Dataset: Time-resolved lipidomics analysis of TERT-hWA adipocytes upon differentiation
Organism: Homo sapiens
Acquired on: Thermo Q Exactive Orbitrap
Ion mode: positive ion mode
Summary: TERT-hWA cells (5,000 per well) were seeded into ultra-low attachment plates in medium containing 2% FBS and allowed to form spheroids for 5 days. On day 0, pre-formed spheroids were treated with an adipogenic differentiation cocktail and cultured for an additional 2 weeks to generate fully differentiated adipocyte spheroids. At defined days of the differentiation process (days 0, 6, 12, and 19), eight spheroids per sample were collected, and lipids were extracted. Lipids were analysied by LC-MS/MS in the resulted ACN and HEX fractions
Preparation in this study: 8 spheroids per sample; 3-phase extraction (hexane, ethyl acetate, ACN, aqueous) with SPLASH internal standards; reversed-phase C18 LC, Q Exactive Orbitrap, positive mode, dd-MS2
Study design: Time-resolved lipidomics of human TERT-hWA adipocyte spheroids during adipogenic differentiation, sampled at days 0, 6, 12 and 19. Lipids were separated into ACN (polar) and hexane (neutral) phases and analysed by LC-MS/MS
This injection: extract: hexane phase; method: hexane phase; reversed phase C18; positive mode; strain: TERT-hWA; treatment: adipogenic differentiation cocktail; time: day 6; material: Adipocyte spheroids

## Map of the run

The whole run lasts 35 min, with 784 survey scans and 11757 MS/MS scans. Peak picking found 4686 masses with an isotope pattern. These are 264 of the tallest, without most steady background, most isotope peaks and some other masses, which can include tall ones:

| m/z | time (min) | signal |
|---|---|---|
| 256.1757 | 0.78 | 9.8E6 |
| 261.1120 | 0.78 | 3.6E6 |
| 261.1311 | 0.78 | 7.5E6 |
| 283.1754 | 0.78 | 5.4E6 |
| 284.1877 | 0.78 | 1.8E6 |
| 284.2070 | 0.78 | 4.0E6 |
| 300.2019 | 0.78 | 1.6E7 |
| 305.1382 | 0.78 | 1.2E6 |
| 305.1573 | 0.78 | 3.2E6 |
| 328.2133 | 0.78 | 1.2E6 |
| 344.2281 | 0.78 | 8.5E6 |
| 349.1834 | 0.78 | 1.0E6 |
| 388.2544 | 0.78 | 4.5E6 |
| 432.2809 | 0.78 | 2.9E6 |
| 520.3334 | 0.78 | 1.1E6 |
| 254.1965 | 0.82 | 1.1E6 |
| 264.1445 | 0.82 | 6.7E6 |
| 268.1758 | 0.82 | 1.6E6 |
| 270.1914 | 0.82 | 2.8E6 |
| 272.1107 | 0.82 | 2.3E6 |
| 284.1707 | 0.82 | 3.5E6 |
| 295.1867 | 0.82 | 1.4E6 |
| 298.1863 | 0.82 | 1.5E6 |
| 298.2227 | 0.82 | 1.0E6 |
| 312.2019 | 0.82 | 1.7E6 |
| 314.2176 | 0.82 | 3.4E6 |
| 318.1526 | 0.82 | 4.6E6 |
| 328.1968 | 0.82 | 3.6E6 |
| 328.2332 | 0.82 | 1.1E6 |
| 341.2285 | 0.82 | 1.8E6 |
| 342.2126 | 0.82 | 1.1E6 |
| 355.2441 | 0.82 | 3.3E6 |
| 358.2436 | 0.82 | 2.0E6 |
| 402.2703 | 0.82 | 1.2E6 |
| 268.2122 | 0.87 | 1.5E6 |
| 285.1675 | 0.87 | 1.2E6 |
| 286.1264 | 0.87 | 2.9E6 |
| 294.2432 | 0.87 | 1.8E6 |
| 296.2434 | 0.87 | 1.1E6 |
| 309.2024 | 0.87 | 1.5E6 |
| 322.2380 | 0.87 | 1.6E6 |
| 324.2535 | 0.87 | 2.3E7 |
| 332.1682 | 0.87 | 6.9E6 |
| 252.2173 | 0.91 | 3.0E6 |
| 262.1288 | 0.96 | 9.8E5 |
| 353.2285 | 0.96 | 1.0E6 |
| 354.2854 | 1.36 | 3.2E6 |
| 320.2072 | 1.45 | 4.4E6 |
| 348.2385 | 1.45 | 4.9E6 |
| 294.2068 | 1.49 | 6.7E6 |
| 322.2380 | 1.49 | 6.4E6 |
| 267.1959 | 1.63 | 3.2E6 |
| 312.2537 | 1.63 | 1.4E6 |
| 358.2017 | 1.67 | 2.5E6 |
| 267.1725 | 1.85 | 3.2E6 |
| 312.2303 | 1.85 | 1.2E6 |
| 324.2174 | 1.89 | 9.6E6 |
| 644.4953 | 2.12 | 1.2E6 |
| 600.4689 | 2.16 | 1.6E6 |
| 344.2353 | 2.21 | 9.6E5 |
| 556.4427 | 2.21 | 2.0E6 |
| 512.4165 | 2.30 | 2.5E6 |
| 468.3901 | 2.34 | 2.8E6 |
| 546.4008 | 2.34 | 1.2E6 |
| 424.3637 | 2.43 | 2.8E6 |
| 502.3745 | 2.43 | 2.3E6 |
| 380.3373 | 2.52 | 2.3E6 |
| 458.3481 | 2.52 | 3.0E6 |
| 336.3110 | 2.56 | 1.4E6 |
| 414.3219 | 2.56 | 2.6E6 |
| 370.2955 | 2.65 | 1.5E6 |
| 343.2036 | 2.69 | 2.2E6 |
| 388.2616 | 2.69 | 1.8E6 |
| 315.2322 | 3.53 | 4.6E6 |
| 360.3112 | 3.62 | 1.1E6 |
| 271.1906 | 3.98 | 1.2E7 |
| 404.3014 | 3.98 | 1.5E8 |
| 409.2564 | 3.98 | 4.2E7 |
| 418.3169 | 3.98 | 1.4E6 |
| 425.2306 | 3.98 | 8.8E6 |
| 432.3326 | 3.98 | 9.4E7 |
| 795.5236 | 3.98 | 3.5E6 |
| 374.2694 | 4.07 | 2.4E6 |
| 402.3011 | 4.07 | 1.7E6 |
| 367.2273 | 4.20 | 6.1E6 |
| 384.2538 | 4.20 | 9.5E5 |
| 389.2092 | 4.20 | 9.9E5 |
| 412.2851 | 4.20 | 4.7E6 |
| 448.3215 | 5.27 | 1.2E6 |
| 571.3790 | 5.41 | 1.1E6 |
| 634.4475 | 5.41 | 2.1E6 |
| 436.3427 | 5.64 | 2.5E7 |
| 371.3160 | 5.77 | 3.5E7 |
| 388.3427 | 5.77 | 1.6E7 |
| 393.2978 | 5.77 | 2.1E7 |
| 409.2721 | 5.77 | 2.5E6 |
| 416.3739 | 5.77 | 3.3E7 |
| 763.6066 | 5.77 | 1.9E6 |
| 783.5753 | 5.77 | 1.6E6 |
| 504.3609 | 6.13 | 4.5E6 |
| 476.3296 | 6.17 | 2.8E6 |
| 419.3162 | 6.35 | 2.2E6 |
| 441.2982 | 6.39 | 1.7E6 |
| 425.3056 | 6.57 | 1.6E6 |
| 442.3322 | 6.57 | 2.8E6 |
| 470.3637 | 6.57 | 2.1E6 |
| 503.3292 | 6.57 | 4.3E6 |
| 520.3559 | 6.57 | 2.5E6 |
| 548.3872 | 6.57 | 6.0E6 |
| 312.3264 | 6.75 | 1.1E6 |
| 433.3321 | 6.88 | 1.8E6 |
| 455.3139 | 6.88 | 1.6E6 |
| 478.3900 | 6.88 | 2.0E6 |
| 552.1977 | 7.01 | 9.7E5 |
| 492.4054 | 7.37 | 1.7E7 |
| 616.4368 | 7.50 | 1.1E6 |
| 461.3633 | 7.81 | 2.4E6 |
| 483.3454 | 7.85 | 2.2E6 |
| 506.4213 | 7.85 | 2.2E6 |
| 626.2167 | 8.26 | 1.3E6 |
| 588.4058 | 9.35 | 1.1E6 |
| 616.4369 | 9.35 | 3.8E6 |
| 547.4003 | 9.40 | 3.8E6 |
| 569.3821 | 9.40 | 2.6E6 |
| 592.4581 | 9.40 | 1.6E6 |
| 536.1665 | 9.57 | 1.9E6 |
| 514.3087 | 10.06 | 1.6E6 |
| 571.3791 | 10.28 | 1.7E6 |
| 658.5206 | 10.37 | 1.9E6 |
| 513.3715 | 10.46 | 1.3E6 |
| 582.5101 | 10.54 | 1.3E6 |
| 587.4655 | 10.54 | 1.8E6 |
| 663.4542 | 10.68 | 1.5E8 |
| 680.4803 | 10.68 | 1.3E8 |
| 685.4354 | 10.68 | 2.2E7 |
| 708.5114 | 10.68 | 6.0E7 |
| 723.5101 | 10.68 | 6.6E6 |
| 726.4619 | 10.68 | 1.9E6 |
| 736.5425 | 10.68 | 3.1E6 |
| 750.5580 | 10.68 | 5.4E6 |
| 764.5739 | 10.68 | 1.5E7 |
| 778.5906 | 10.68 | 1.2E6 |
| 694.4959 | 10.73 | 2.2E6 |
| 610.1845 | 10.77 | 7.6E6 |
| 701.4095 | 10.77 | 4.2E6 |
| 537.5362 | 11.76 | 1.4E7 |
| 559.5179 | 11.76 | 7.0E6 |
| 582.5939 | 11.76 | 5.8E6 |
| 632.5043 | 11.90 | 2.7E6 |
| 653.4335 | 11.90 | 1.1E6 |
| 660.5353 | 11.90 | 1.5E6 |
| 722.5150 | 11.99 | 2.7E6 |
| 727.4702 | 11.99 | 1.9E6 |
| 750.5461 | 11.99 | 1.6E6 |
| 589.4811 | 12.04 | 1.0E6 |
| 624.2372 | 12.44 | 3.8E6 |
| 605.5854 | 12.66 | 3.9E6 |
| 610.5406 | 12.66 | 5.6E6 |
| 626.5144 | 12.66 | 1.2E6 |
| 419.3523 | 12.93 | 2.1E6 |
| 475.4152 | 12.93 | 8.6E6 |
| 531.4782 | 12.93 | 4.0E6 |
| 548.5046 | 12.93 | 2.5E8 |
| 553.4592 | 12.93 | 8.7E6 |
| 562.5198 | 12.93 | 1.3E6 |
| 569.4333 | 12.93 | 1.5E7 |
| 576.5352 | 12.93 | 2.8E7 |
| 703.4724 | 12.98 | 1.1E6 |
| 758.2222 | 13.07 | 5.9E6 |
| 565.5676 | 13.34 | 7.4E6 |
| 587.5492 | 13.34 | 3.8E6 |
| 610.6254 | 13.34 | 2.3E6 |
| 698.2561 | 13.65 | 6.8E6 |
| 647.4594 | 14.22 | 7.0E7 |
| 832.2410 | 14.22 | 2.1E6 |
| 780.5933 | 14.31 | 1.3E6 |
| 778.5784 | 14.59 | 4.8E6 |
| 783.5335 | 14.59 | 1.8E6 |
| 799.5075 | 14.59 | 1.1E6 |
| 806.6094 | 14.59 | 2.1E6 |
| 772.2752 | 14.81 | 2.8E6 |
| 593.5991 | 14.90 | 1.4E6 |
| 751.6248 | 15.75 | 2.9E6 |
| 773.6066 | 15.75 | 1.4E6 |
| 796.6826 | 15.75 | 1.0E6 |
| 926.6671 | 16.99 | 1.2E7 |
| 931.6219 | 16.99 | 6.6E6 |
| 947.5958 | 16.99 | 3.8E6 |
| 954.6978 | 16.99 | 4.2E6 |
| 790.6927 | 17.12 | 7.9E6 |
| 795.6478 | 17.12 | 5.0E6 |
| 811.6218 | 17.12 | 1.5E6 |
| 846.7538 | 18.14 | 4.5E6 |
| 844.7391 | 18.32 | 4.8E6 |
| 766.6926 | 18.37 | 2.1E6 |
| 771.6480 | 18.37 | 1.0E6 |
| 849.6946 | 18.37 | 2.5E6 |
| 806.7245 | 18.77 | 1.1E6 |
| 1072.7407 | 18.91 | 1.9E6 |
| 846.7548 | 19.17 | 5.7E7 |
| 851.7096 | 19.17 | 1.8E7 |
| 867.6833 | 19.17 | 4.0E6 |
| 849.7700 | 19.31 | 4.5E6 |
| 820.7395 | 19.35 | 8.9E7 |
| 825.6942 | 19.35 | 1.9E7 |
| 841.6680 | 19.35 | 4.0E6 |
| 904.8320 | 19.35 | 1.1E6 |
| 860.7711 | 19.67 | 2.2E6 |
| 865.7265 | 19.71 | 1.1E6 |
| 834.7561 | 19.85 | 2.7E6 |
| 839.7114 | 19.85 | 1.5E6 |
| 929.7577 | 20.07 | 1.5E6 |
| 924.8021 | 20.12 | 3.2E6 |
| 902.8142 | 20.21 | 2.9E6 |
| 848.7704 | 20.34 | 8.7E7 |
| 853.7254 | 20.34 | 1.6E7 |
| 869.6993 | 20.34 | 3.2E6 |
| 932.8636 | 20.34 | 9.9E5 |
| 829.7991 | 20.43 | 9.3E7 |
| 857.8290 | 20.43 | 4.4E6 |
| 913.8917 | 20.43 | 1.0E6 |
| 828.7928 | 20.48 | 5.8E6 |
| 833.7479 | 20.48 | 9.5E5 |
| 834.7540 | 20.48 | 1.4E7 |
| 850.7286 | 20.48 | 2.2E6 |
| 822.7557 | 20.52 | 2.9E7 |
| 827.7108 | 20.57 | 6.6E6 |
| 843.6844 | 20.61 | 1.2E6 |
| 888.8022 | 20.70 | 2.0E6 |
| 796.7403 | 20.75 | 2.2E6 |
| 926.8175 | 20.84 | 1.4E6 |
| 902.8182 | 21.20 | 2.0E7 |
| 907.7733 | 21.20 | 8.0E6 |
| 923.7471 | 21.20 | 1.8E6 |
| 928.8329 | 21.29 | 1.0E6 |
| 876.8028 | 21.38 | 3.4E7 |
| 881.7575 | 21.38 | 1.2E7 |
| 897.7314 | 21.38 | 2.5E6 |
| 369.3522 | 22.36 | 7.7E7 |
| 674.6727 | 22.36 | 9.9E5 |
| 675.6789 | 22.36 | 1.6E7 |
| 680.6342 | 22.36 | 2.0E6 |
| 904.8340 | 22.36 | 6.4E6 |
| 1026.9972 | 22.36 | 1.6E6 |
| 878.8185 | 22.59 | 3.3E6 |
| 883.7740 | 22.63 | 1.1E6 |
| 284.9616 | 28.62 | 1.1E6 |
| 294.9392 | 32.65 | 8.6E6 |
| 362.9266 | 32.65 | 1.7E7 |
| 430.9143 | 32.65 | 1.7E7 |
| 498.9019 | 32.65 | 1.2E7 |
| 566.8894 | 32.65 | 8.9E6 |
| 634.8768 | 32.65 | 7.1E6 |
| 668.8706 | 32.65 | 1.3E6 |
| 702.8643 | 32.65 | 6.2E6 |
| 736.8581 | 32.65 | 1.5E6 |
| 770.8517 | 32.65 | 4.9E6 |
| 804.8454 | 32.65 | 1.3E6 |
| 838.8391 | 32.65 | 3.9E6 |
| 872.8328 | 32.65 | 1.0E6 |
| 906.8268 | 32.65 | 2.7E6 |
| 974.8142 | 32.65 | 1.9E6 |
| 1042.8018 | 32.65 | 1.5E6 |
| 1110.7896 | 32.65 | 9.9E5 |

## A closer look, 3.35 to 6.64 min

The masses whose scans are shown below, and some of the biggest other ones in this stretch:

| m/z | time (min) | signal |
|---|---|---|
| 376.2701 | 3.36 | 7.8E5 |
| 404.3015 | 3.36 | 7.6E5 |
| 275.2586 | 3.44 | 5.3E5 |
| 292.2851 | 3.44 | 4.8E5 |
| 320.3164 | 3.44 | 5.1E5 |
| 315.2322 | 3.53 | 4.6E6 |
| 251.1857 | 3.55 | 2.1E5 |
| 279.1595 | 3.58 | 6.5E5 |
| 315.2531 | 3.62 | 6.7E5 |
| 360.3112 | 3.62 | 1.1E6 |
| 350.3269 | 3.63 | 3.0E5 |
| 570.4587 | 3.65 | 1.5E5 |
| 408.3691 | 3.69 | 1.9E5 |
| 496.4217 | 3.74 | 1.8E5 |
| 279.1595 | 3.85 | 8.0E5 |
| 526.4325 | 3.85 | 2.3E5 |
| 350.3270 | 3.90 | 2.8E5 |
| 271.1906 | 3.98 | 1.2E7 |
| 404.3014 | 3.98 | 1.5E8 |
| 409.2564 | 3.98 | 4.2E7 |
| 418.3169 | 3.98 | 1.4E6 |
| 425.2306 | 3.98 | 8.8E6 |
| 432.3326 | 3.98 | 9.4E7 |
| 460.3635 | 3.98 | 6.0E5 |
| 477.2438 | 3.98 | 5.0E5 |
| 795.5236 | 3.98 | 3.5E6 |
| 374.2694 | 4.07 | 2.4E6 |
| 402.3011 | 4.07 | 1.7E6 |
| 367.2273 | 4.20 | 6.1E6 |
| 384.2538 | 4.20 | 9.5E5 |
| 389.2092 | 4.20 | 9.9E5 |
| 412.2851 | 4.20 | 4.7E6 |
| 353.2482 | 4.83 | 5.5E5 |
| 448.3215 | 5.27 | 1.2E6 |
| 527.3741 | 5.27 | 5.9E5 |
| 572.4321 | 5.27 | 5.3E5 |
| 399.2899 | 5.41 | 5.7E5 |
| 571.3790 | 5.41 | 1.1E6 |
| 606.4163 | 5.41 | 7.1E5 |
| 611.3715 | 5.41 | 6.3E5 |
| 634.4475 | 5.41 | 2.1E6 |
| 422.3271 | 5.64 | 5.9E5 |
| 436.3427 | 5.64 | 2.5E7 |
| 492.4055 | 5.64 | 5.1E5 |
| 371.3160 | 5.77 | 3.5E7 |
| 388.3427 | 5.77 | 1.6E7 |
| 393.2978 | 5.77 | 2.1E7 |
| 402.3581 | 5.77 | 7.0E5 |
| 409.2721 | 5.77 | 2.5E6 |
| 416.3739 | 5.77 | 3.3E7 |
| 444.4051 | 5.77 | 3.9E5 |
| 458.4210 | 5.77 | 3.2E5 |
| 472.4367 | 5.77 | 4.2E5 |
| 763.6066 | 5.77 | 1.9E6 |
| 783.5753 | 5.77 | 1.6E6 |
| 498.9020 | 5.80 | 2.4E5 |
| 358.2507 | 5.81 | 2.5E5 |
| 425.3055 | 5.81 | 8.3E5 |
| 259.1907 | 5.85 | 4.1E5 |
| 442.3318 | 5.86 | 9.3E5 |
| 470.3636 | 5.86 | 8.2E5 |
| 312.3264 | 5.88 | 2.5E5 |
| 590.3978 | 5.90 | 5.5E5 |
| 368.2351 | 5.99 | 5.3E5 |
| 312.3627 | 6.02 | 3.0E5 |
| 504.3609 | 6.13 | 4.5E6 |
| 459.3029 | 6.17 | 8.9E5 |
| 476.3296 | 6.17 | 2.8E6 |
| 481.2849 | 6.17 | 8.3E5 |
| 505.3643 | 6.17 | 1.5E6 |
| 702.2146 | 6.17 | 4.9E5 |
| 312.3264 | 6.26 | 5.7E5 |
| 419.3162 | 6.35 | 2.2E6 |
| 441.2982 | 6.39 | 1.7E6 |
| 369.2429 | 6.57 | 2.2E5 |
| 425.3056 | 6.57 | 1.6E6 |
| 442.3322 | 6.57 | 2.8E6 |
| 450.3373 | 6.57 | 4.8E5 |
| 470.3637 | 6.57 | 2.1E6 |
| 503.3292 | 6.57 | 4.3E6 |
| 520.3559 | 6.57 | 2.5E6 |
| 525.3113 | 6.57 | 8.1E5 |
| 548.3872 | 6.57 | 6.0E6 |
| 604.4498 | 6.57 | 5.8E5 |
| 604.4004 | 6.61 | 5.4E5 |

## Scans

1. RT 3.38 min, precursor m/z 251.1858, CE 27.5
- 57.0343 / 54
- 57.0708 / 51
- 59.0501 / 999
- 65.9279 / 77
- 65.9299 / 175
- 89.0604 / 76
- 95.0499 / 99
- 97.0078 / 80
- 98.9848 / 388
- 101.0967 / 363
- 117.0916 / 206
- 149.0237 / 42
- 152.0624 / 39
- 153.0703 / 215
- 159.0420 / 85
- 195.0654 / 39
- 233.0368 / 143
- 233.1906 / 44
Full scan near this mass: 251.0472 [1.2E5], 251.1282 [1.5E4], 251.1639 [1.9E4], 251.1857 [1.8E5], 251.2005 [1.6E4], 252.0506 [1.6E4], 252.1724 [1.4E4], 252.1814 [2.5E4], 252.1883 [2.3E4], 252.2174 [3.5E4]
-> C12H27O5+; most likely C12H26O5 as [M+H]+. No structure assigned. (p = 0.96). Likely class: Organooxygen compounds.
Structure candidates for C12H26O5 [M+H]+, most likely first:
Tetrapropylene glycol, CC(O)COC(C)COC(C)COC(C)CO 0.31
1-[2-[2-(2-hydroxypropoxy)propoxy]propoxy]propan-2-ol, CC(O)COCC(C)OCC(C)OCC(C)O 0.06
3-[3-[3-(3-hydroxypropoxy)propoxy]propoxy]propan-1-ol, OCCCOCCCOCCCOCCCO 0.05
CC(O)COC(C)COCC(C)OCC(C)O 0.03
not listed 0.55
Peaks:
57.0343 C3H5O+
57.0708 C4H9+
59.0501 C3H7O+
89.0604 C4H9O2+
95.0499 C6H7O+
101.0967 C6H13O+
117.0916 C6H13O2+

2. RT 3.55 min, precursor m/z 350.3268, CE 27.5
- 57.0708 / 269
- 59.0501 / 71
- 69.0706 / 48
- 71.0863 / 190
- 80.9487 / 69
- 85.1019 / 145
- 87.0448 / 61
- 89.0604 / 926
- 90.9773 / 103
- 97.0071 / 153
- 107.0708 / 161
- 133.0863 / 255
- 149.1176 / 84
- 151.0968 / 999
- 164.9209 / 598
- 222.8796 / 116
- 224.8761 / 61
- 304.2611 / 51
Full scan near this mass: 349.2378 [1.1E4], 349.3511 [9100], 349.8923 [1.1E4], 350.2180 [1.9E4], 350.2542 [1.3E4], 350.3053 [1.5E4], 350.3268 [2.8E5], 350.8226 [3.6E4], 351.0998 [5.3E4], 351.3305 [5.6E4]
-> C19H44NO4+; most likely C19H40O4 as [M+NH4]+. No structure assigned. (p = 0.93). Likely class: Organooxygen compounds.
Structure candidates for C19H40O4 [M+NH4]+, most likely first:
2-[2-(2-tridecoxyethoxy)ethoxy]ethanol, CCCCCCCCCCCCCOCCOCCOCCO 0.49
2-[2-(2-tridecan-2-yloxyethoxy)ethoxy]ethanol, CCCCCCCCCCCC(C)OCCOCCOCCO 0.05
not listed 0.46
Peaks:
57.0708 C4H9+
59.0501 C3H7O+
69.0706 C5H9+
71.0863 C5H11+
85.1019 C6H13+
87.0448 C4H7O2+
107.0708 C4H11O3+
149.1176 C7H17O3+
151.0968 C6H15O4+

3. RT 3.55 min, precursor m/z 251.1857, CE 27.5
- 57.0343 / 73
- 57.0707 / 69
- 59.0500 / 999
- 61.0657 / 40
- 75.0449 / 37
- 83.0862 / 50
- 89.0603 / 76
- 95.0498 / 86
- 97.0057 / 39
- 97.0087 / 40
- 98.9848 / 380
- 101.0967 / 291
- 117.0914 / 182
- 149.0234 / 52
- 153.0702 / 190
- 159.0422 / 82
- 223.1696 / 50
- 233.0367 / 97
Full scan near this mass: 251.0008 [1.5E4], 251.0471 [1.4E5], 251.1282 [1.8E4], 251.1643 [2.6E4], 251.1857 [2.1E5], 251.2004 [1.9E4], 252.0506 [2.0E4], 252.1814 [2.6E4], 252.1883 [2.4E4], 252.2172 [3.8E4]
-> C12H27O5+; most likely C12H26O5 as [M+H]+. No structure assigned. (p = 0.98). Likely class: Organooxygen compounds.
Structure candidates for C12H26O5 [M+H]+, most likely first:
Tetrapropylene glycol, CC(O)COC(C)COC(C)COC(C)CO 0.31
1-[2-[2-(2-hydroxypropoxy)propoxy]propoxy]propan-2-ol, CC(O)COCC(C)OCC(C)OCC(C)O 0.06
3-[3-[3-(3-hydroxypropoxy)propoxy]propoxy]propan-1-ol, OCCCOCCCOCCCOCCCO 0.05
CC(O)COC(C)COCC(C)OCC(C)O 0.03
not listed 0.55
Peaks:
57.0343 C3H5O+
57.0707 C4H9+
59.0500 C3H7O+
83.0862 C6H11+
89.0603 C4H9O2+
95.0498 C6H7O+
101.0967 C6H13O+
117.0914 C6H13O2+

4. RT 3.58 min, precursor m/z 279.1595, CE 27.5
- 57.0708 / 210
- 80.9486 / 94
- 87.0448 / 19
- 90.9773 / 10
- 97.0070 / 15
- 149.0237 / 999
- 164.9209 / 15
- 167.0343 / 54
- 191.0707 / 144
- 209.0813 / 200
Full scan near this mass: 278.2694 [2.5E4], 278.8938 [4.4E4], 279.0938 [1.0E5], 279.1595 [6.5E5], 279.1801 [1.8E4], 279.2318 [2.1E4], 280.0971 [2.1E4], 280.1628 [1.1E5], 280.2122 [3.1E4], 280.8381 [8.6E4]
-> C16H23O4+; most likely C16H22O4 as [M+H]+. No structure assigned. (p = 0.96). Likely class: Benzene and substituted derivatives.
Structure candidates for C16H22O4 [M+H]+, most likely first:
2-O-pentan-2-yl 1-O-propyl benzene-1,2-dicarboxylate, CCCOC(=O)c1ccccc1C(=O)OC(C)CCC 0.06
Dibutyl phthalate, CCCCOC(=O)c1ccccc1C(=O)OCCCC 0.04
Diisobutyl phthalate, CC(C)COC(=O)c1ccccc1C(=O)OCC(C)C 0.03
not listed 0.87
Peaks:
57.0708 C4H9+
149.0237 C8H5O3+
167.0343 C8H7O4+
191.0707 C11H11O3+
209.0813 C11H13O4+

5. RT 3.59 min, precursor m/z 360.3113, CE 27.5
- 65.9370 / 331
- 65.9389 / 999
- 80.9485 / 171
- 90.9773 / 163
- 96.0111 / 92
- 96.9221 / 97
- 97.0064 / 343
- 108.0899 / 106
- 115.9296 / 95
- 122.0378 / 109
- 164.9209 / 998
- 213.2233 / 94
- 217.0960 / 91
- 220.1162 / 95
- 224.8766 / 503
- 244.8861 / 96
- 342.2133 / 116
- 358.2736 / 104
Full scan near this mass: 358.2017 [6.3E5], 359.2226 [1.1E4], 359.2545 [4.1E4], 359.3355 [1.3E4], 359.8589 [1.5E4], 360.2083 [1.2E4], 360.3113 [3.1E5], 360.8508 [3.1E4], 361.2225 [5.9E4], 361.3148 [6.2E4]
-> Best ion formula, uncertain: C20H42NO4+. Another ion of the same compound would help confirm this. Much of the strong signal is not assigned to this ion.

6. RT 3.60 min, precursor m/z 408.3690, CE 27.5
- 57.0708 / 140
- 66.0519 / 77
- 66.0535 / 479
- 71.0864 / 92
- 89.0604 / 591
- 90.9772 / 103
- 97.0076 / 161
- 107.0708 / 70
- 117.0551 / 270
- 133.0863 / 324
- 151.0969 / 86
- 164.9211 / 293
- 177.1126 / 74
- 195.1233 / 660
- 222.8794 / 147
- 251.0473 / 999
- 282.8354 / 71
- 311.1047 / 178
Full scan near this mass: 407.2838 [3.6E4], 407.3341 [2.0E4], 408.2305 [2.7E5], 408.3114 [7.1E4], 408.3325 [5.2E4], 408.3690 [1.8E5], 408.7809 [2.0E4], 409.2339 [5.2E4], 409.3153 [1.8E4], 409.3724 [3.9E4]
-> Best ion formula, uncertain: C22H50NO5+. The spectrum may be mixed.

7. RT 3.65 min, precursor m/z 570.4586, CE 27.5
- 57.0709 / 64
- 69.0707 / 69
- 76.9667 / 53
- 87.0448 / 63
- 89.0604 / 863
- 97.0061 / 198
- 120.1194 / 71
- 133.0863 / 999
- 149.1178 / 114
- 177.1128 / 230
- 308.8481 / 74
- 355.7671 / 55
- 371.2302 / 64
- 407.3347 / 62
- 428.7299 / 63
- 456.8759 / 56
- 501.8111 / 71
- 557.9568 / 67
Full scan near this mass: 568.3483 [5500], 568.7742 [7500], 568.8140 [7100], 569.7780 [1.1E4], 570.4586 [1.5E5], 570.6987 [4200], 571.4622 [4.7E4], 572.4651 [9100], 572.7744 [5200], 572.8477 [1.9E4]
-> C29H64NO9+; most likely C29H60O9 as [M+NH4]+. No structure assigned. (p = 0.91). Likely class: Organooxygen compounds.
Structure candidates for C29H60O9 [M+NH4]+, most likely first:
CCCCCCCCCCCC(C)OCCOCCOCCOCCOCCOCCOCCOCCO 0.26
CCCCCCCCCCCCCOCCOCCOCCOCCOCCOCCOCCOCCO 0.14
CCCCCCCCCCC(CC)OCCOCCOCCOCCOCCOCCOCCOCCO (in silico) 0.04
CCCCCCC(CCCCCC)OCCOCCOCCOCCOCCOCCOCCOCCO (in silico) 0.03
not listed 0.53
Peaks:
57.0709 C4H9+
69.0707 C5H9+
87.0448 C4H7O2+
89.0604 C4H9O2+
133.0863 C6H13O3+
149.1178 C7H17O3+
177.1128 C8H17O4+
371.2302 C16H35O9+

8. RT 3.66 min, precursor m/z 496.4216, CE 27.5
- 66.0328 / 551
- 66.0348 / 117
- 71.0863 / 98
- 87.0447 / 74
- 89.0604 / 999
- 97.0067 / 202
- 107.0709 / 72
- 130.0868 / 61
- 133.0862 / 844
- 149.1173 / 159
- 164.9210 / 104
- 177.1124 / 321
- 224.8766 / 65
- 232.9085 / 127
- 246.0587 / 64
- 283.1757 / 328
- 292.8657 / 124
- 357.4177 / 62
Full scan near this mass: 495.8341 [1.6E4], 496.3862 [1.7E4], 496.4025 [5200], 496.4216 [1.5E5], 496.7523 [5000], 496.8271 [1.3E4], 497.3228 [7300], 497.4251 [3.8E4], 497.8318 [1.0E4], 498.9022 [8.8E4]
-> C26H58NO7+; most likely C26H54O7 as [M+NH4]+. No structure assigned. (p = 0.91).
Peaks:
71.0863 C5H11+
87.0447 C4H7O2+
107.0709 C4H11O3+
149.1173 C7H17O3+
283.1757 C12H27O7+

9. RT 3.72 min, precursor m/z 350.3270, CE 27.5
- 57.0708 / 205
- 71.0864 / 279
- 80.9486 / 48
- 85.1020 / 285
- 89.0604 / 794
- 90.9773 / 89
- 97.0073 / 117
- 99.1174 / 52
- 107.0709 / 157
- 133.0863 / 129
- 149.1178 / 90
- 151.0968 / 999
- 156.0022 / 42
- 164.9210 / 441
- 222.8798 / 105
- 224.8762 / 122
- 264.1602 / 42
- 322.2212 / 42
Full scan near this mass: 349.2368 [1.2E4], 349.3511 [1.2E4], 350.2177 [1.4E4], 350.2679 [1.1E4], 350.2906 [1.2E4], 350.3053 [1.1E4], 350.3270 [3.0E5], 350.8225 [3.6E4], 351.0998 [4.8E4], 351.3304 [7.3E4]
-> C19H44NO4+; most likely C19H40O4 as [M+NH4]+. No structure assigned. (p = 0.93). Likely class: Organooxygen compounds.
Structure candidates for C19H40O4 [M+NH4]+, most likely first:
2-[2-(2-tridecoxyethoxy)ethoxy]ethanol, CCCCCCCCCCCCCOCCOCCOCCO 0.49
2-[2-(2-tridecan-2-yloxyethoxy)ethoxy]ethanol, CCCCCCCCCCCC(C)OCCOCCOCCO 0.05
not listed 0.46
Peaks:
57.0708 C4H9+
71.0864 C5H11+
85.1020 C6H13+
99.1174 C7H15+
107.0709 C4H11O3+
149.1178 C7H17O3+
151.0968 C6H15O4+

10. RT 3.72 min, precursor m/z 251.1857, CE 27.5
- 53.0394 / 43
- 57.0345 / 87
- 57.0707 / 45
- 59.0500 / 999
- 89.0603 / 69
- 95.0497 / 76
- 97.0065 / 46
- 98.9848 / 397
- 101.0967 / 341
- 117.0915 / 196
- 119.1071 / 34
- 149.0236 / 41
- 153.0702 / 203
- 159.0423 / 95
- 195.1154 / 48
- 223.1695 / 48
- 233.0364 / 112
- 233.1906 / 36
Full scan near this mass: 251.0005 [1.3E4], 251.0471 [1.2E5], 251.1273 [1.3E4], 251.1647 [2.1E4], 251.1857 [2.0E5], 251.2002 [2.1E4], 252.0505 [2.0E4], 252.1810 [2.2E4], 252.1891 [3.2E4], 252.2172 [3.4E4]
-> C12H27O5+; most likely C12H26O5 as [M+H]+. No structure assigned. (p = 0.98). Likely class: Organooxygen compounds.
Structure candidates for C12H26O5 [M+H]+, most likely first:
Tetrapropylene glycol, CC(O)COC(C)COC(C)COC(C)CO 0.31
1-[2-[2-(2-hydroxypropoxy)propoxy]propoxy]propan-2-ol, CC(O)COCC(C)OCC(C)OCC(C)O 0.06
3-[3-[3-(3-hydroxypropoxy)propoxy]propoxy]propan-1-ol, OCCCOCCCOCCCOCCCO 0.05
CC(O)COC(C)COCC(C)OCC(C)O 0.03
not listed 0.55
Peaks:
53.0394 C4H5+
57.0345 C3H5O+
57.0707 C4H9+
59.0500 C3H7O+
89.0603 C4H9O2+
95.0497 C6H7O+
101.0967 C6H13O+
117.0915 C6H13O2+

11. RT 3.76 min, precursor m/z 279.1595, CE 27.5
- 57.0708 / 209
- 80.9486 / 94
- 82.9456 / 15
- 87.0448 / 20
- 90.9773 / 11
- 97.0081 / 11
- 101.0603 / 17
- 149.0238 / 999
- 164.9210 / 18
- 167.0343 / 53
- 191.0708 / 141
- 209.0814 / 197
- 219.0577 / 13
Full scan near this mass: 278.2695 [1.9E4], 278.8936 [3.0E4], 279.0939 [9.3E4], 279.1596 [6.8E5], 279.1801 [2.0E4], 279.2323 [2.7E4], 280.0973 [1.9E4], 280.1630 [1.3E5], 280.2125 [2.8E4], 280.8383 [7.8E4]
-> C16H23O4+; most likely C16H22O4 as [M+H]+. No structure assigned. (p = 0.96). Likely class: Benzene and substituted derivatives.
Structure candidates for C16H22O4 [M+H]+, most likely first:
2-O-pentan-2-yl 1-O-propyl benzene-1,2-dicarboxylate, CCCOC(=O)c1ccccc1C(=O)OC(C)CCC 0.06
Dibutyl phthalate, CCCCOC(=O)c1ccccc1C(=O)OCCCC 0.04
Diisobutyl phthalate, CC(C)COC(=O)c1ccccc1C(=O)OCC(C)C 0.03
not listed 0.87
Peaks:
57.0708 C4H9+
149.0238 C8H5O3+
167.0343 C8H7O4+
191.0708 C11H11O3+
209.0814 C11H13O4+

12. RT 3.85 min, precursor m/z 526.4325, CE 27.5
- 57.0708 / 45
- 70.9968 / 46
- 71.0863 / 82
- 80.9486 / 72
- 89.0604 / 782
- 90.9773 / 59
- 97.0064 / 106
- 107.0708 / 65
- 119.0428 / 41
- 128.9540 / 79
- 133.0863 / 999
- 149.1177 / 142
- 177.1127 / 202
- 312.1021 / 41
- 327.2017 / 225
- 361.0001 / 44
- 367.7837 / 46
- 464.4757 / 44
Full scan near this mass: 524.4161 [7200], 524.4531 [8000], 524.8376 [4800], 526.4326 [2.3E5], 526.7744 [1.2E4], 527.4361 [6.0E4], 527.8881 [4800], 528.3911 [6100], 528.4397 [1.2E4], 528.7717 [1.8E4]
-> C27H60NO8+; most likely C27H56O8 as [M+NH4]+. No structure assigned. (p = 0.91). Likely class: Organooxygen compounds.
Structure candidates for C27H56O8 [M+NH4]+, most likely first:
CCCCCCCCCCCCCOCCOCCOCCOCCOCCOCCOCCO 0.27
CC(C)CCCCCCCCCCOCCOCCOCCOCCOCCOCCOCCO 0.07
CCCCCCCCCCCC(C)OCCOCCOCCOCCOCCOCCOCCO (in silico) 0.04
not listed 0.62
Peaks:
57.0708 C4H9+
71.0863 C5H11+
107.0708 C4H11O3+
149.1177 C7H17O3+
327.2017 C14H31O8+

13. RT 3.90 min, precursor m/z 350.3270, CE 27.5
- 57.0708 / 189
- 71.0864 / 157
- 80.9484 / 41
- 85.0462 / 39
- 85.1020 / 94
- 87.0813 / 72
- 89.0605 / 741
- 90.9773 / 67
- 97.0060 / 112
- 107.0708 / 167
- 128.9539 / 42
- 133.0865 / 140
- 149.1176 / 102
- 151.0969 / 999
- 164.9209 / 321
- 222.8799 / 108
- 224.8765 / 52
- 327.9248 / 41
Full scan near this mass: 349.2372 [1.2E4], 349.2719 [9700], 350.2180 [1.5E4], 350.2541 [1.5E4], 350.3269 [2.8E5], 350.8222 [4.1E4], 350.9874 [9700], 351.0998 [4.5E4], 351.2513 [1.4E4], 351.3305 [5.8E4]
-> C19H44NO4+; most likely C19H40O4 as [M+NH4]+. No structure assigned. (p = 0.93). Likely class: Organooxygen compounds.
Structure candidates for C19H40O4 [M+NH4]+, most likely first:
2-[2-(2-tridecoxyethoxy)ethoxy]ethanol, CCCCCCCCCCCCCOCCOCCOCCO 0.49
2-[2-(2-tridecan-2-yloxyethoxy)ethoxy]ethanol, CCCCCCCCCCCC(C)OCCOCCOCCO 0.05
not listed 0.46
Peaks:
57.0708 C4H9+
71.0864 C5H11+
85.1020 C6H13+
87.0813 C5H11O+
107.0708 C4H11O3+
149.1176 C7H17O3+
151.0969 C6H15O4+

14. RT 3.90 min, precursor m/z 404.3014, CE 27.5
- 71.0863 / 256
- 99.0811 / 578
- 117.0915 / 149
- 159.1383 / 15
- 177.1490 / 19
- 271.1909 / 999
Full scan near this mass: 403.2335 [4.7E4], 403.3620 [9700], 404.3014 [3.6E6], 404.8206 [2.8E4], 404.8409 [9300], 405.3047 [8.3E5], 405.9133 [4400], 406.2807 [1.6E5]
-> Composition C21H42NO6+; not identified further. (p = 1.00).
Peaks:
71.0863 C5H11+
99.0811 C6H11O+
117.0915 C6H13O2+
271.1909 C15H27O4+

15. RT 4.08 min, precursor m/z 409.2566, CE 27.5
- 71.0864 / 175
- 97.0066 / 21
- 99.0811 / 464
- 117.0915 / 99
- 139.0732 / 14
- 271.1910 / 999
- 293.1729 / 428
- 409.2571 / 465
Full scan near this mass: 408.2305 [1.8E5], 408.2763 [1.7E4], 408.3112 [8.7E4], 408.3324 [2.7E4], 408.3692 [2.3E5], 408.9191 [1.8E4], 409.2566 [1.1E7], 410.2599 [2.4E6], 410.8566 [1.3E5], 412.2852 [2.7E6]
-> Comes out with scan 14, and together they fit one molecule, C21H38O6, as [M+NH4]+ there and [M+Na]+ here. Likely Tricaproin (C6:0), CCCCCC(=O)OCC(COC(=O)CCCCC)OC(=O)CCCCC (C21H38O6, [M+Na]+). (p = 0.71). Likely class: Glycerolipids.
Structure candidates for C21H38O6 [M+Na]+, most likely first:
Tricaproin (C6:0), CCCCCC(=O)OCC(COC(=O)CCCCC)OC(=O)CCCCC 0.71
2,3-bis(2-methylpentanoyloxy)propyl 2-methylpentanoate, CCCC(C)C(=O)OCC(COC(=O)C(C)CCC)OC(=O)C(C)CCC 0.04
2,3-bis(2-ethylbutanoyloxy)propyl 2-ethylbutanoate, CCC(CC)C(=O)OCC(COC(=O)C(CC)CC)OC(=O)C(CC)CC 0.04
not listed 0.21
Peaks:
71.0864 C5H11+
99.0811 C6H11O+
117.0915 C6H13O2+
271.1910 C15H27O4+
293.1729 C15H26NaO4+
409.2571 C21H38NaO6+ (precursor)

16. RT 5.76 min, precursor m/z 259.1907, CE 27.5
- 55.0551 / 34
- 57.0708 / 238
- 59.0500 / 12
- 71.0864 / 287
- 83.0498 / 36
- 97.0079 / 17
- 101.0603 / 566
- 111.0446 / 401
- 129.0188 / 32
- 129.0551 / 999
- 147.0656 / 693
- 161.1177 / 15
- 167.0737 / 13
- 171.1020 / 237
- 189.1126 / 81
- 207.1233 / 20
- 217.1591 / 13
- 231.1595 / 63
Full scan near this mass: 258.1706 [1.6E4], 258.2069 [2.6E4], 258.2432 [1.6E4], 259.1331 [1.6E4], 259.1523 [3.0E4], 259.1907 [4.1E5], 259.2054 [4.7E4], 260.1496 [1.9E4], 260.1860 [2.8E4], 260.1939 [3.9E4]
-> [M+H]+ of C14H26O4; probably Mono(2-ethylhexyl) adipate, CCCCC(CC)COC(=O)CCCCC(=O)O or a near isomer. (p = 0.82). Likely class: Fatty Acyls.
Structure candidates for C14H26O4 [M+H]+, most likely first:
Mono(2-ethylhexyl) adipate, CCCCC(CC)COC(=O)CCCCC(=O)O 0.40
Diisobutyl adipate, CC(C)COC(=O)CCCCC(=O)OCC(C)C 0.04
not listed 0.56
Peaks:
57.0708 C4H9+
71.0864 C5H11+
101.0603 C5H9O2+
111.0446 C6H7O2+
129.0551 C6H9O3+
147.0656 C6H11O4+
171.1020 C9H15O3+
189.1126 C9H17O4+
231.1595 C12H23O4+

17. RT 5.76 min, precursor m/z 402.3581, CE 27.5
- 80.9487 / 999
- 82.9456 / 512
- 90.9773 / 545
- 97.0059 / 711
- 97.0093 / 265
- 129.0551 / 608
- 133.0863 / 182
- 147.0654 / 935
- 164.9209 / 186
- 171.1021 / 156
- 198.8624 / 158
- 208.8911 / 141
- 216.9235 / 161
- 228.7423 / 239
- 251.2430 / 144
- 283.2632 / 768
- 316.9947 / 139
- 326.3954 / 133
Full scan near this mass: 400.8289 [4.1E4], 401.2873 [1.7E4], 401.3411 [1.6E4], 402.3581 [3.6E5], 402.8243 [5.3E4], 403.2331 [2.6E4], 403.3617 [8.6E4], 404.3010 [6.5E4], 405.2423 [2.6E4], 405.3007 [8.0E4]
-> Best ion formula, uncertain: C23H48NO4+. Much of the strong signal is not assigned to this ion.

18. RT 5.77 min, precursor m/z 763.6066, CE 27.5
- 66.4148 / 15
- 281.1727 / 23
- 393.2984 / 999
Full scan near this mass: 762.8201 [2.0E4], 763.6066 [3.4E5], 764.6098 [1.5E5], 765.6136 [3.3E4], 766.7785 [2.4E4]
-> Composition C44H84NaO8+; not identified further. (p = 0.98). Likely class: Fatty Acyls.
Peaks:
393.2984 C22H42NaO4+

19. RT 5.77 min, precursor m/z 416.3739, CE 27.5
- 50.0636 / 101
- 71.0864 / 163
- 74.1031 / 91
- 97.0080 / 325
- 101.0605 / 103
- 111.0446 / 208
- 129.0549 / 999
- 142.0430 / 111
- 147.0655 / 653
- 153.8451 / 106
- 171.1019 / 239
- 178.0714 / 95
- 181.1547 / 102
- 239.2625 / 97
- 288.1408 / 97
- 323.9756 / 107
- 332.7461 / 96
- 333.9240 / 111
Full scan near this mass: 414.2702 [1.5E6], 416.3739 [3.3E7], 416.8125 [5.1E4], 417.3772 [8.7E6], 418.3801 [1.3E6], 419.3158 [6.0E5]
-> C24H50NO4+; most likely C24H46O4 as [M+NH4]+. No structure assigned. (p = 0.79). Likely class: Fatty Acyls.
Structure candidates for C24H46O4 [M+NH4]+, most likely first:
1-O-pentadecyl 6-O-propan-2-yl hexanedioate, CCCCCCCCCCCCCCCOC(=O)CCCCC(=O)OC(C)C 0.18
bis(2-ethylheptyl) hexanedioate, CCCCCC(CC)COC(=O)CCCCC(=O)OCC(CC)CCCCC (in silico) 0.03
not listed 0.79
Peaks:
71.0864 C5H11+
101.0605 C5H9O2+
111.0446 C6H7O2+
129.0549 C6H9O3+
147.0655 C6H11O4+
171.1019 C9H15O3+

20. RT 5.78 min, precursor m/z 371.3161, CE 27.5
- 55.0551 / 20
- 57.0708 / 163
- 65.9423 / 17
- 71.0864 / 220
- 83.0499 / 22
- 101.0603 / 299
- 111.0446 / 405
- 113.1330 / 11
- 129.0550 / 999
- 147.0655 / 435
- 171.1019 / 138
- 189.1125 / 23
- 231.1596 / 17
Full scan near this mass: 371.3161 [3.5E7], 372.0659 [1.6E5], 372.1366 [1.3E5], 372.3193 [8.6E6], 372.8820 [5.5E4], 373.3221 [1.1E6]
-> [M+H]+ of Di(2-ethylhexyl) adipate (C22H42O4); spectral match. CCCCC(CC)COC(=O)CCCCC(=O)OCC(CC)CCCC. (Lipids and lipid-like molecules > Fatty Acyls).
Peaks:
55.0551 C4H7+
57.0708 C4H9+
71.0864 C5H11+
83.0499 C5H7O+
101.0603 C5H9O2+
111.0446 C6H7O2+
129.0550 C6H9O3+
147.0655 C6H11O4+

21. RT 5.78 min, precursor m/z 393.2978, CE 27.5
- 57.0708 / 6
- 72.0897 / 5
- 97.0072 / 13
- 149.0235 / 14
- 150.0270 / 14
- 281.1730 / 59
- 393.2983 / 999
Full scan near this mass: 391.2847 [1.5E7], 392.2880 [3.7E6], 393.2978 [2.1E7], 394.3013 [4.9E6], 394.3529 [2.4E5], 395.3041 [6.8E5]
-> Elutes with scan 20, and the two masses fit one molecule, C22H42O4, as [M+H]+ there and [M+Na]+ here. Likely Di(2-ethylhexyl) adipate, CCCCC(CC)COC(=O)CCCCC(=O)OCC(CC)CCCC (C22H42O4, [M+Na]+). (p = 0.71). Likely class: Fatty Acyls.
Structure candidates for C22H42O4 [M+Na]+, most likely first:
Di(2-ethylhexyl) adipate, CCCCC(CC)COC(=O)CCCCC(=O)OCC(CC)CCCC 0.71
Dioctyl adipate, CCCCCCCCOC(=O)CCCCC(=O)OCCCCCCCC 0.07
bis(6-methylheptyl) hexanedioate, CC(C)CCCCCOC(=O)CCCCC(=O)OCCCCCC(C)C 0.05
not listed 0.17
Peaks:
57.0708 C4H9+
281.1730 C14H26NaO4+
393.2983 C22H42NaO4+ (precursor)

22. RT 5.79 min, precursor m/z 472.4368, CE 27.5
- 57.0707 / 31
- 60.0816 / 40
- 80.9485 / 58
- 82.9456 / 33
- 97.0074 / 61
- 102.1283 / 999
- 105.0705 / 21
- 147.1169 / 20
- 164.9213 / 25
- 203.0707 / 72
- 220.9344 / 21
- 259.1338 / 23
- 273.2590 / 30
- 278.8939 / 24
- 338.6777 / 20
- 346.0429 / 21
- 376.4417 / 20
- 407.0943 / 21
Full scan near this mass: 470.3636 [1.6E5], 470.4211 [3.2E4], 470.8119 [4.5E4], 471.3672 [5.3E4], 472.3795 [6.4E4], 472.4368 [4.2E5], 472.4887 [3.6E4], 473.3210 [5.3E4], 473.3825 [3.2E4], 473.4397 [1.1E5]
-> Tentative formulas, best first: C28H58NO4+, score 0.64. Low-mass fragments fit 102.1283 C6H16N+.

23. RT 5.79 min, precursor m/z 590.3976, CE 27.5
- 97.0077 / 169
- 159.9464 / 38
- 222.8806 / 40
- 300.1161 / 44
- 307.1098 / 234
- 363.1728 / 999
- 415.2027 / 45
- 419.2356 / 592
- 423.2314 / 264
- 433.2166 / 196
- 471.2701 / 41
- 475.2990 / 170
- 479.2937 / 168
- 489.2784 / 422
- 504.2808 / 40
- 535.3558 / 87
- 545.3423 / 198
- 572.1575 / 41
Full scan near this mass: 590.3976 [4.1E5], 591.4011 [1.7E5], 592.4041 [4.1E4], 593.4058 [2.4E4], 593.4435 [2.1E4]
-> Tentative formulas, best first: C34H57NO5P+, score 0.41. Mass differences fit C2H7N to 545.3423.

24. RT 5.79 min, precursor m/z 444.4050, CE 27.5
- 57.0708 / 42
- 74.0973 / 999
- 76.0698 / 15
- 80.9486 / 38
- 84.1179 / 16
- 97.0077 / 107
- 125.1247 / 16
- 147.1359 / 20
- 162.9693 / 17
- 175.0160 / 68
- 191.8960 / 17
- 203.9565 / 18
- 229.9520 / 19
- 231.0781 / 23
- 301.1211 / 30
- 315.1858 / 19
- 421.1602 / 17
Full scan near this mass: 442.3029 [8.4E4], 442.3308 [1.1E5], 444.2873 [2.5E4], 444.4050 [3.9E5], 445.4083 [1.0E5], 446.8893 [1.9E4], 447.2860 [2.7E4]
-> Tentative formulas, best first: C26H54NO4+, score 0.34. Low-mass fragments fit 74.0973 C4H12N+.

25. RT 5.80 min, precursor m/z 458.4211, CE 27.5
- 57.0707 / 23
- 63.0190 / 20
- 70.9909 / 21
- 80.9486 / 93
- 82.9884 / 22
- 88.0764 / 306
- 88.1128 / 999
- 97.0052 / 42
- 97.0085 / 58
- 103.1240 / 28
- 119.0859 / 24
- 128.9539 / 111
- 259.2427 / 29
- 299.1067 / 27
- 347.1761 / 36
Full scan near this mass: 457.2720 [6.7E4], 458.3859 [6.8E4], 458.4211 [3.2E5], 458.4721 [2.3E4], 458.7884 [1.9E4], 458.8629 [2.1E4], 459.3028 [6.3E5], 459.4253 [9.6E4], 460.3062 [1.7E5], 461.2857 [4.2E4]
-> Tentative formulas, best first: C27H56NO4+, score 0.89. If C27H56NO4+: fragment formulas: 88.1128 C5H14N+, 88.0764 C4H10NO+.

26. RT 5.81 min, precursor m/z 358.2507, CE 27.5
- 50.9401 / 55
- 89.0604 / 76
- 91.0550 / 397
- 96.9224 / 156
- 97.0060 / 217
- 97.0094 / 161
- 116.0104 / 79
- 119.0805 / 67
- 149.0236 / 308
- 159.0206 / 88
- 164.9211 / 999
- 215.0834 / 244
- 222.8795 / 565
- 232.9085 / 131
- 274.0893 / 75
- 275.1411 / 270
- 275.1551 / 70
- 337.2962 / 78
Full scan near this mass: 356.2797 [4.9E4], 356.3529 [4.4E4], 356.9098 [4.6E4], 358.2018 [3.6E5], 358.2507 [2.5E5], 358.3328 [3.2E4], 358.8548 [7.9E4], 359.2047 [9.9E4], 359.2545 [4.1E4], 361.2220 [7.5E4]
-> Low-mass fragments fit 149.0236 C8H5O3+, 91.0550 C7H7+, 89.0604 C4H9O2+. The spectrum may be mixed.

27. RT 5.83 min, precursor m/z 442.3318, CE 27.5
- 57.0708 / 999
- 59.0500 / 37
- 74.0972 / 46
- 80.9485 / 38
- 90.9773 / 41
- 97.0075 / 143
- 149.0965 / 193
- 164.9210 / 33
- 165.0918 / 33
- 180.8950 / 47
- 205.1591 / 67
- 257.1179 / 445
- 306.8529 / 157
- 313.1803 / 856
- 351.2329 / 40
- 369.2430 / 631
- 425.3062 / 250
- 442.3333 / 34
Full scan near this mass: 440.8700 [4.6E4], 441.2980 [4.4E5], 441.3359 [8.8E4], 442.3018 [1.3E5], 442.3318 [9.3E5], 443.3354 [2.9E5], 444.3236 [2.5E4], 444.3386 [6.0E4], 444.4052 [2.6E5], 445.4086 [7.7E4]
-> C28H44NO3+; most likely C28H40O3 as [M+NH4]+. No structure assigned. (p = 0.87).
Peaks:
57.0708 C4H9+
149.0965 C10H13O+
205.1591 C14H21O+
257.1179 C16H17O3+
313.1803 C20H25O3+
369.2430 C24H33O3+
425.3062 C28H41O3+
442.3333 C28H44NO3+ (precursor)

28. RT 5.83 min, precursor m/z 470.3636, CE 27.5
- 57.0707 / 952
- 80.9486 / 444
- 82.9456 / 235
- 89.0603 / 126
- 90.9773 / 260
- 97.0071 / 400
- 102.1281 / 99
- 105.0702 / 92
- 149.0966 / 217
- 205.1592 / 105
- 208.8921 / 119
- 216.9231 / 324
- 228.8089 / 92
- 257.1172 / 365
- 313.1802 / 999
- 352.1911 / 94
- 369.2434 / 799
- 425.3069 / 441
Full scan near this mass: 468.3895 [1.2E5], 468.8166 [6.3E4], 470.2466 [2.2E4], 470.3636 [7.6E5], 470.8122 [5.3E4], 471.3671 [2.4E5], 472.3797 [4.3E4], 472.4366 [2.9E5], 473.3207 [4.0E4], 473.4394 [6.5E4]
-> Best ion formula, uncertain: C30H48NO3+. (p = 0.65).
Peaks:
57.0707 C4H9+
105.0702 C8H9+
149.0966 C10H13O+
205.1592 C14H21O+
313.1802 C20H25O3+
369.2434 C24H33O3+
425.3069 C28H41O3+

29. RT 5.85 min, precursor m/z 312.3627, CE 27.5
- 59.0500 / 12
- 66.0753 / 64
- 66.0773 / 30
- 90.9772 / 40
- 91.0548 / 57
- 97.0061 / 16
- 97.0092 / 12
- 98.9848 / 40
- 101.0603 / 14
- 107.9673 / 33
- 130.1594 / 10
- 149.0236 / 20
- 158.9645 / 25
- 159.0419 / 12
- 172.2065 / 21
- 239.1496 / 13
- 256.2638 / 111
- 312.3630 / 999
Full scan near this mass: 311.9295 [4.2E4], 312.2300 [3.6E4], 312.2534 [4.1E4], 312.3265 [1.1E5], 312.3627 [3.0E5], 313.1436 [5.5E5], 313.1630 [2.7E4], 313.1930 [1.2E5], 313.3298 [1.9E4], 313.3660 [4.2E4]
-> Low-mass fragments fit 172.2065 C11H26N+, 130.1594 C8H20N+, 101.0603 C5H9O2+, 91.0548 C7H7+.

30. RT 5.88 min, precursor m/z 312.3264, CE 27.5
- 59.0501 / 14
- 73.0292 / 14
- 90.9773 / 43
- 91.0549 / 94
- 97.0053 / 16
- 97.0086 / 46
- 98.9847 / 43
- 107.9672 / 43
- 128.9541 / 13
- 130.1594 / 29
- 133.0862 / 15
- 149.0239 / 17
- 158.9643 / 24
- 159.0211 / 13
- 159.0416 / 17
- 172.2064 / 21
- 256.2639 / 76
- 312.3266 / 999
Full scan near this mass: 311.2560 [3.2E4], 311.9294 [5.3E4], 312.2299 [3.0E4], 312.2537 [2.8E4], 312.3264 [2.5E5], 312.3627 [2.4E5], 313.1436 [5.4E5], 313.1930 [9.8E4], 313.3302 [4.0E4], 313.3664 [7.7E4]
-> Best ion formula, uncertain: C20H42NO+. The spectrum may be mixed.

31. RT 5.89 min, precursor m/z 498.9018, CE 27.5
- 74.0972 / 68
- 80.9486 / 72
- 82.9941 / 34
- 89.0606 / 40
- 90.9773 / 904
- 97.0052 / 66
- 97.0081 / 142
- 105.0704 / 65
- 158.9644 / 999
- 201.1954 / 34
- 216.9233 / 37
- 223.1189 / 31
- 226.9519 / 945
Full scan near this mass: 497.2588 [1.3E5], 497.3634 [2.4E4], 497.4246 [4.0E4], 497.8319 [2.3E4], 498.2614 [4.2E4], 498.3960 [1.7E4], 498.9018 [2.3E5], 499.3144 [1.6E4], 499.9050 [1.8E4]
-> Likely salt cluster ion. (p = 0.96)

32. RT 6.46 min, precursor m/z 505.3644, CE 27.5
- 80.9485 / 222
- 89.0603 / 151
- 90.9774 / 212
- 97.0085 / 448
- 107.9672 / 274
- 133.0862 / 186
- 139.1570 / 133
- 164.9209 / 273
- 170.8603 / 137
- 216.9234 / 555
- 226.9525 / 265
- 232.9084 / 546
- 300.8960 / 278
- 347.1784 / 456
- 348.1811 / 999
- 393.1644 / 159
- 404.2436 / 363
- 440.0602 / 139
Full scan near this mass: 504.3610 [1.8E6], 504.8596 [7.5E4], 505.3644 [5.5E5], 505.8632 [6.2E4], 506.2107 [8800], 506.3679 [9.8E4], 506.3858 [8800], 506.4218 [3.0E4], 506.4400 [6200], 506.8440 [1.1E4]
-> Low-mass fragments fit 133.0862 C6H13O3+, 89.0603 C4H9O2+.

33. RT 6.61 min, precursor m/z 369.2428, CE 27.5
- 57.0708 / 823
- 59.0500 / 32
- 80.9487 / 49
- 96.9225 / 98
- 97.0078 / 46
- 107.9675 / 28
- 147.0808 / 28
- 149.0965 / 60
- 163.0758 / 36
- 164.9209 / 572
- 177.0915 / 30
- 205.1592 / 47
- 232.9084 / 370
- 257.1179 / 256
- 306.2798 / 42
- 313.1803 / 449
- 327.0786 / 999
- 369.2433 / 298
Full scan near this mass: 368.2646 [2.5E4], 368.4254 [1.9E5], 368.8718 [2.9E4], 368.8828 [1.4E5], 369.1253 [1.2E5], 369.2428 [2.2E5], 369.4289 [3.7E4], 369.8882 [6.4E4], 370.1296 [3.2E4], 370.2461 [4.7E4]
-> Best ion formula, uncertain: C24H33O3+. Possibly formed in the source. The spectrum may be mixed.

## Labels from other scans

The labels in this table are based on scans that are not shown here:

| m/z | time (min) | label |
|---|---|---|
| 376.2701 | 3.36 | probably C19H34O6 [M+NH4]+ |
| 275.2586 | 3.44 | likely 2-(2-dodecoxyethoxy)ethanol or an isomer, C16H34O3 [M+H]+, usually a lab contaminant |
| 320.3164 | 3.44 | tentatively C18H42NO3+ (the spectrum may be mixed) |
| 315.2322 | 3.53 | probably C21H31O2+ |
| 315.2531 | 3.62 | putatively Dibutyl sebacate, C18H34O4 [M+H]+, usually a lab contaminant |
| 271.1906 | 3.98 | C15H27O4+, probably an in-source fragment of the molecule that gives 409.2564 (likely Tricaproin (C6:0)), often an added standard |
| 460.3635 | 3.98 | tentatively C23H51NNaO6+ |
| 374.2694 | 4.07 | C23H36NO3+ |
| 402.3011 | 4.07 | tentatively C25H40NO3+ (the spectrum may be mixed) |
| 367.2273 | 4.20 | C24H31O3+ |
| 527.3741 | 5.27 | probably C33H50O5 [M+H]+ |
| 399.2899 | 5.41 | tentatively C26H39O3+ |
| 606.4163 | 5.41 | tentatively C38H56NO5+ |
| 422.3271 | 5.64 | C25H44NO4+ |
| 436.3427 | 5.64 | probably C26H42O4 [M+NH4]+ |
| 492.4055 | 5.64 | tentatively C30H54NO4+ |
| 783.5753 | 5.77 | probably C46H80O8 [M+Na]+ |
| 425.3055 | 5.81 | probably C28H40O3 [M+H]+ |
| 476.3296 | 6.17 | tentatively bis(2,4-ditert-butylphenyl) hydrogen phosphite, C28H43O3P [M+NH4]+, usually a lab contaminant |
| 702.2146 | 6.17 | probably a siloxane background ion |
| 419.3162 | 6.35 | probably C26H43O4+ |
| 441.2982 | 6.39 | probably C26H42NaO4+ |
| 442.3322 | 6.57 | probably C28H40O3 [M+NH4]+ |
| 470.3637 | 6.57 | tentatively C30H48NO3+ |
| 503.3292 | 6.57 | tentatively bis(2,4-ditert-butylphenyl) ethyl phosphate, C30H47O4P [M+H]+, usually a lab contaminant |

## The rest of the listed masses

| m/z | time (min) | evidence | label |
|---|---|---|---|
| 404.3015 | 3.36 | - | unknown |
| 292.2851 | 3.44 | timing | probably [M+NH4]+ of the molecule that gives 275.2586 (likely 2-(2-dodecoxyethoxy)ethanol or an isomer), usually a lab contaminant |
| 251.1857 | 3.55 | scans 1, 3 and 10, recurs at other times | probably C12H26O5 [M+H]+ (perhaps background, or a peak's tail) |
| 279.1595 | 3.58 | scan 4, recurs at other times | probably C16H22O4 [M+H]+ (perhaps background, or a peak's tail) |
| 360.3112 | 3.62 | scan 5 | tentatively C20H42NO4+ (the spectrum may be mixed) |
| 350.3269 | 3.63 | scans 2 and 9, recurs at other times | probably C19H40O4 [M+NH4]+ (perhaps background, or a peak's tail) |
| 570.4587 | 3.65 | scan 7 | probably C29H60O9 [M+NH4]+ |
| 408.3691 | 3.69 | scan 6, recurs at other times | tentatively C22H50NO5+ (the spectrum may be mixed) (perhaps background, or a peak's tail) |
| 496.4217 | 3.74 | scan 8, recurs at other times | probably C26H54O7 [M+NH4]+ (perhaps background, or a peak's tail) |
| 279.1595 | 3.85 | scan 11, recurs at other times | probably C16H22O4 [M+H]+ (perhaps background, or a peak's tail) |
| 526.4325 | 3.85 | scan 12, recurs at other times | probably C27H56O8 [M+NH4]+ (perhaps background, or a peak's tail) |
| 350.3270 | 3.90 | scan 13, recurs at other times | probably C19H40O4 [M+NH4]+ (perhaps background, or a peak's tail) |
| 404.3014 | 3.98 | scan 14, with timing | probably [M+NH4]+ of the molecule that gives 409.2564 (likely Tricaproin (C6:0)), often an added standard |
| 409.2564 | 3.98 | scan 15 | likely Tricaproin (C6:0), C21H38O6 [M+Na]+, often an added standard |
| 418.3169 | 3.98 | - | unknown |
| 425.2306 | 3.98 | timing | probably [M+K]+ of the molecule that gives 409.2564 (likely Tricaproin (C6:0)), often an added standard |
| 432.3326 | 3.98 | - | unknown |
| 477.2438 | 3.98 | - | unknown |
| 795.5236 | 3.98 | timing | probably [2M+Na]+ of the molecule that gives 409.2564 (likely Tricaproin (C6:0)), often an added standard |
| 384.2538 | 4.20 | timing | probably [M+NH4]+ of the molecule that gives 367.2273 (C24H30O3) |
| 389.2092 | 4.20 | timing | probably [M+Na]+ of the molecule that gives 367.2273 (C24H30O3) |
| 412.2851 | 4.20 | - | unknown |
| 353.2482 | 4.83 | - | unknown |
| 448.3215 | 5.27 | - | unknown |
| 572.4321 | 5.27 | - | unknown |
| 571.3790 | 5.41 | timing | probably [M+H-H2O]+ of the molecule that gives 606.4163 (tentatively C38H52O5) |
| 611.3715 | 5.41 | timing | probably [M+Na]+ of the molecule that gives 606.4163 (tentatively C38H52O5) |
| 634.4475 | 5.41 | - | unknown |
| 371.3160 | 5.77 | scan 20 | putatively Di(2-ethylhexyl) adipate, C22H42O4 [M+H]+, usually a lab contaminant |
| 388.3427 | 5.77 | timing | probably [M+NH4]+ of the molecule that gives 371.3160 (putatively Di(2-ethylhexyl) adipate), usually a lab contaminant |
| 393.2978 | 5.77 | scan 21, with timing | probably [M+Na]+ of the molecule that gives 371.3160 (putatively Di(2-ethylhexyl) adipate), usually a lab contaminant |
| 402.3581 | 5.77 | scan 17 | tentatively C23H48NO4+ (the spectrum may be mixed) |
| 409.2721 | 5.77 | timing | probably [M+K]+ of the molecule that gives 371.3160 (putatively Di(2-ethylhexyl) adipate), usually a lab contaminant |
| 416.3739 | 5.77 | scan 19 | probably C24H46O4 [M+NH4]+ |
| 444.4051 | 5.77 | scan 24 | unknown |
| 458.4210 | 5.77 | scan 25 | unknown |
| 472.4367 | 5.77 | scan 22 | unknown |
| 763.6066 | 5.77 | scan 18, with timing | probably [2M+Na]+ of the molecule that gives 371.3160 (putatively Di(2-ethylhexyl) adipate), usually a lab contaminant |
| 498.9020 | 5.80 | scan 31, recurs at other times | probably a salt cluster ion (perhaps background, or a peak's tail) |
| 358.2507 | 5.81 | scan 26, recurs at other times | unknown (perhaps background, or a peak's tail) |
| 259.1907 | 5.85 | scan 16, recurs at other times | likely Mono(2-ethylhexyl) adipate or an isomer, C14H26O4 [M+H]+, usually a lab contaminant (perhaps background, or a peak's tail) |
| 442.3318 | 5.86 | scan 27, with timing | probably [M+NH4]+ of the molecule that gives 425.3055 (C28H40O3) |
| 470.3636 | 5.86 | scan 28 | tentatively C30H48NO3+ |
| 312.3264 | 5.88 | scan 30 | tentatively C20H42NO+ (the spectrum may be mixed) |
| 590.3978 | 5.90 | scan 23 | unknown |
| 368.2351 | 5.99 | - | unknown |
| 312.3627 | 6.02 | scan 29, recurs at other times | unknown (perhaps background, or a peak's tail) |
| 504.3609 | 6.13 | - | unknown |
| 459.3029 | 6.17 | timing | probably [M+H]+ of the molecule that gives 476.3296 (C28H43O3P), usually a lab contaminant |
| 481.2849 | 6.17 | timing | probably [M+Na]+ of the molecule that gives 476.3296 (C28H43O3P), usually a lab contaminant |
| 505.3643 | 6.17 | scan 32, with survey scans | probably an isotope peak of 504.3609 |
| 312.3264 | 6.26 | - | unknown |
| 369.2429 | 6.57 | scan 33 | tentatively C24H33O3+ (the spectrum may be mixed) |
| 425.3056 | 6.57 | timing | probably [M+H]+ of the molecule that gives 442.3322 (C28H40O3) |
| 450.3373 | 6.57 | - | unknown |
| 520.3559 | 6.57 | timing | probably [M+NH4]+ of the molecule that gives 503.3292 (tentatively bis(2,4-ditert-butylphenyl) ethyl phosphate), usually a lab contaminant |
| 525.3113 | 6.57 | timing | probably [M+Na]+ of the molecule that gives 503.3292 (tentatively bis(2,4-ditert-butylphenyl) ethyl phosphate), usually a lab contaminant |
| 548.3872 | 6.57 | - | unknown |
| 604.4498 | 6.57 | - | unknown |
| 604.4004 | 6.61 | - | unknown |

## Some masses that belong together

- At 3.44 min, 2 masses probably come from one molecule, likely 2-(2-dodecoxyethoxy)ethanol or an isomer (C16H34O3), usually a lab contaminant: 275.2586 [M+H]+ and 292.2851 [M+NH4]+.
- At 3.98 min, 5 masses probably come from one molecule, likely Tricaproin (C6:0) (C21H38O6), often an added standard: 409.2564 [M+Na]+, 404.3014 [M+NH4]+, 425.2306 [M+K]+, 795.5236 [2M+Na]+ and 271.1906 fragment.
- At 4.20 min, 3 masses probably come from one molecule, C24H30O3: 367.2273 [M+H]+, 389.2092 [M+Na]+ and 384.2538 [M+NH4]+.
- At 5.41 min, 3 masses probably come from one molecule, C38H52O5: 606.4163 [M+NH4]+, 611.3715 [M+Na]+ and 571.3790 [M+H-H2O]+.
- At 5.77 min, 5 masses probably come from one molecule, putatively Di(2-ethylhexyl) adipate (C22H42O4), usually a lab contaminant: 371.3160 [M+H]+, 393.2978 [M+Na]+, 388.3427 [M+NH4]+, 409.2721 [M+K]+ and 763.6066 [2M+Na]+.
- At 5.81 min, 2 masses probably come from one molecule, C28H40O3: 425.3055 [M+H]+ and 442.3318 [M+NH4]+.
- At 6.17 min, 3 masses probably come from one molecule, tentatively bis(2,4-ditert-butylphenyl) hydrogen phosphite (C28H43O3P), usually a lab contaminant: 476.3296 [M+NH4]+, 459.3029 [M+H]+ and 481.2849 [M+Na]+.
- At 6.57 min, 3 masses probably come from one molecule, tentatively bis(2,4-ditert-butylphenyl) ethyl phosphate (C30H47O4P), usually a lab contaminant: 503.3292 [M+H]+, 525.3113 [M+Na]+ and 520.3559 [M+NH4]+.
- At 6.57 min, 2 masses probably come from one molecule, C28H40O3: 442.3322 [M+NH4]+ and 425.3056 [M+H]+.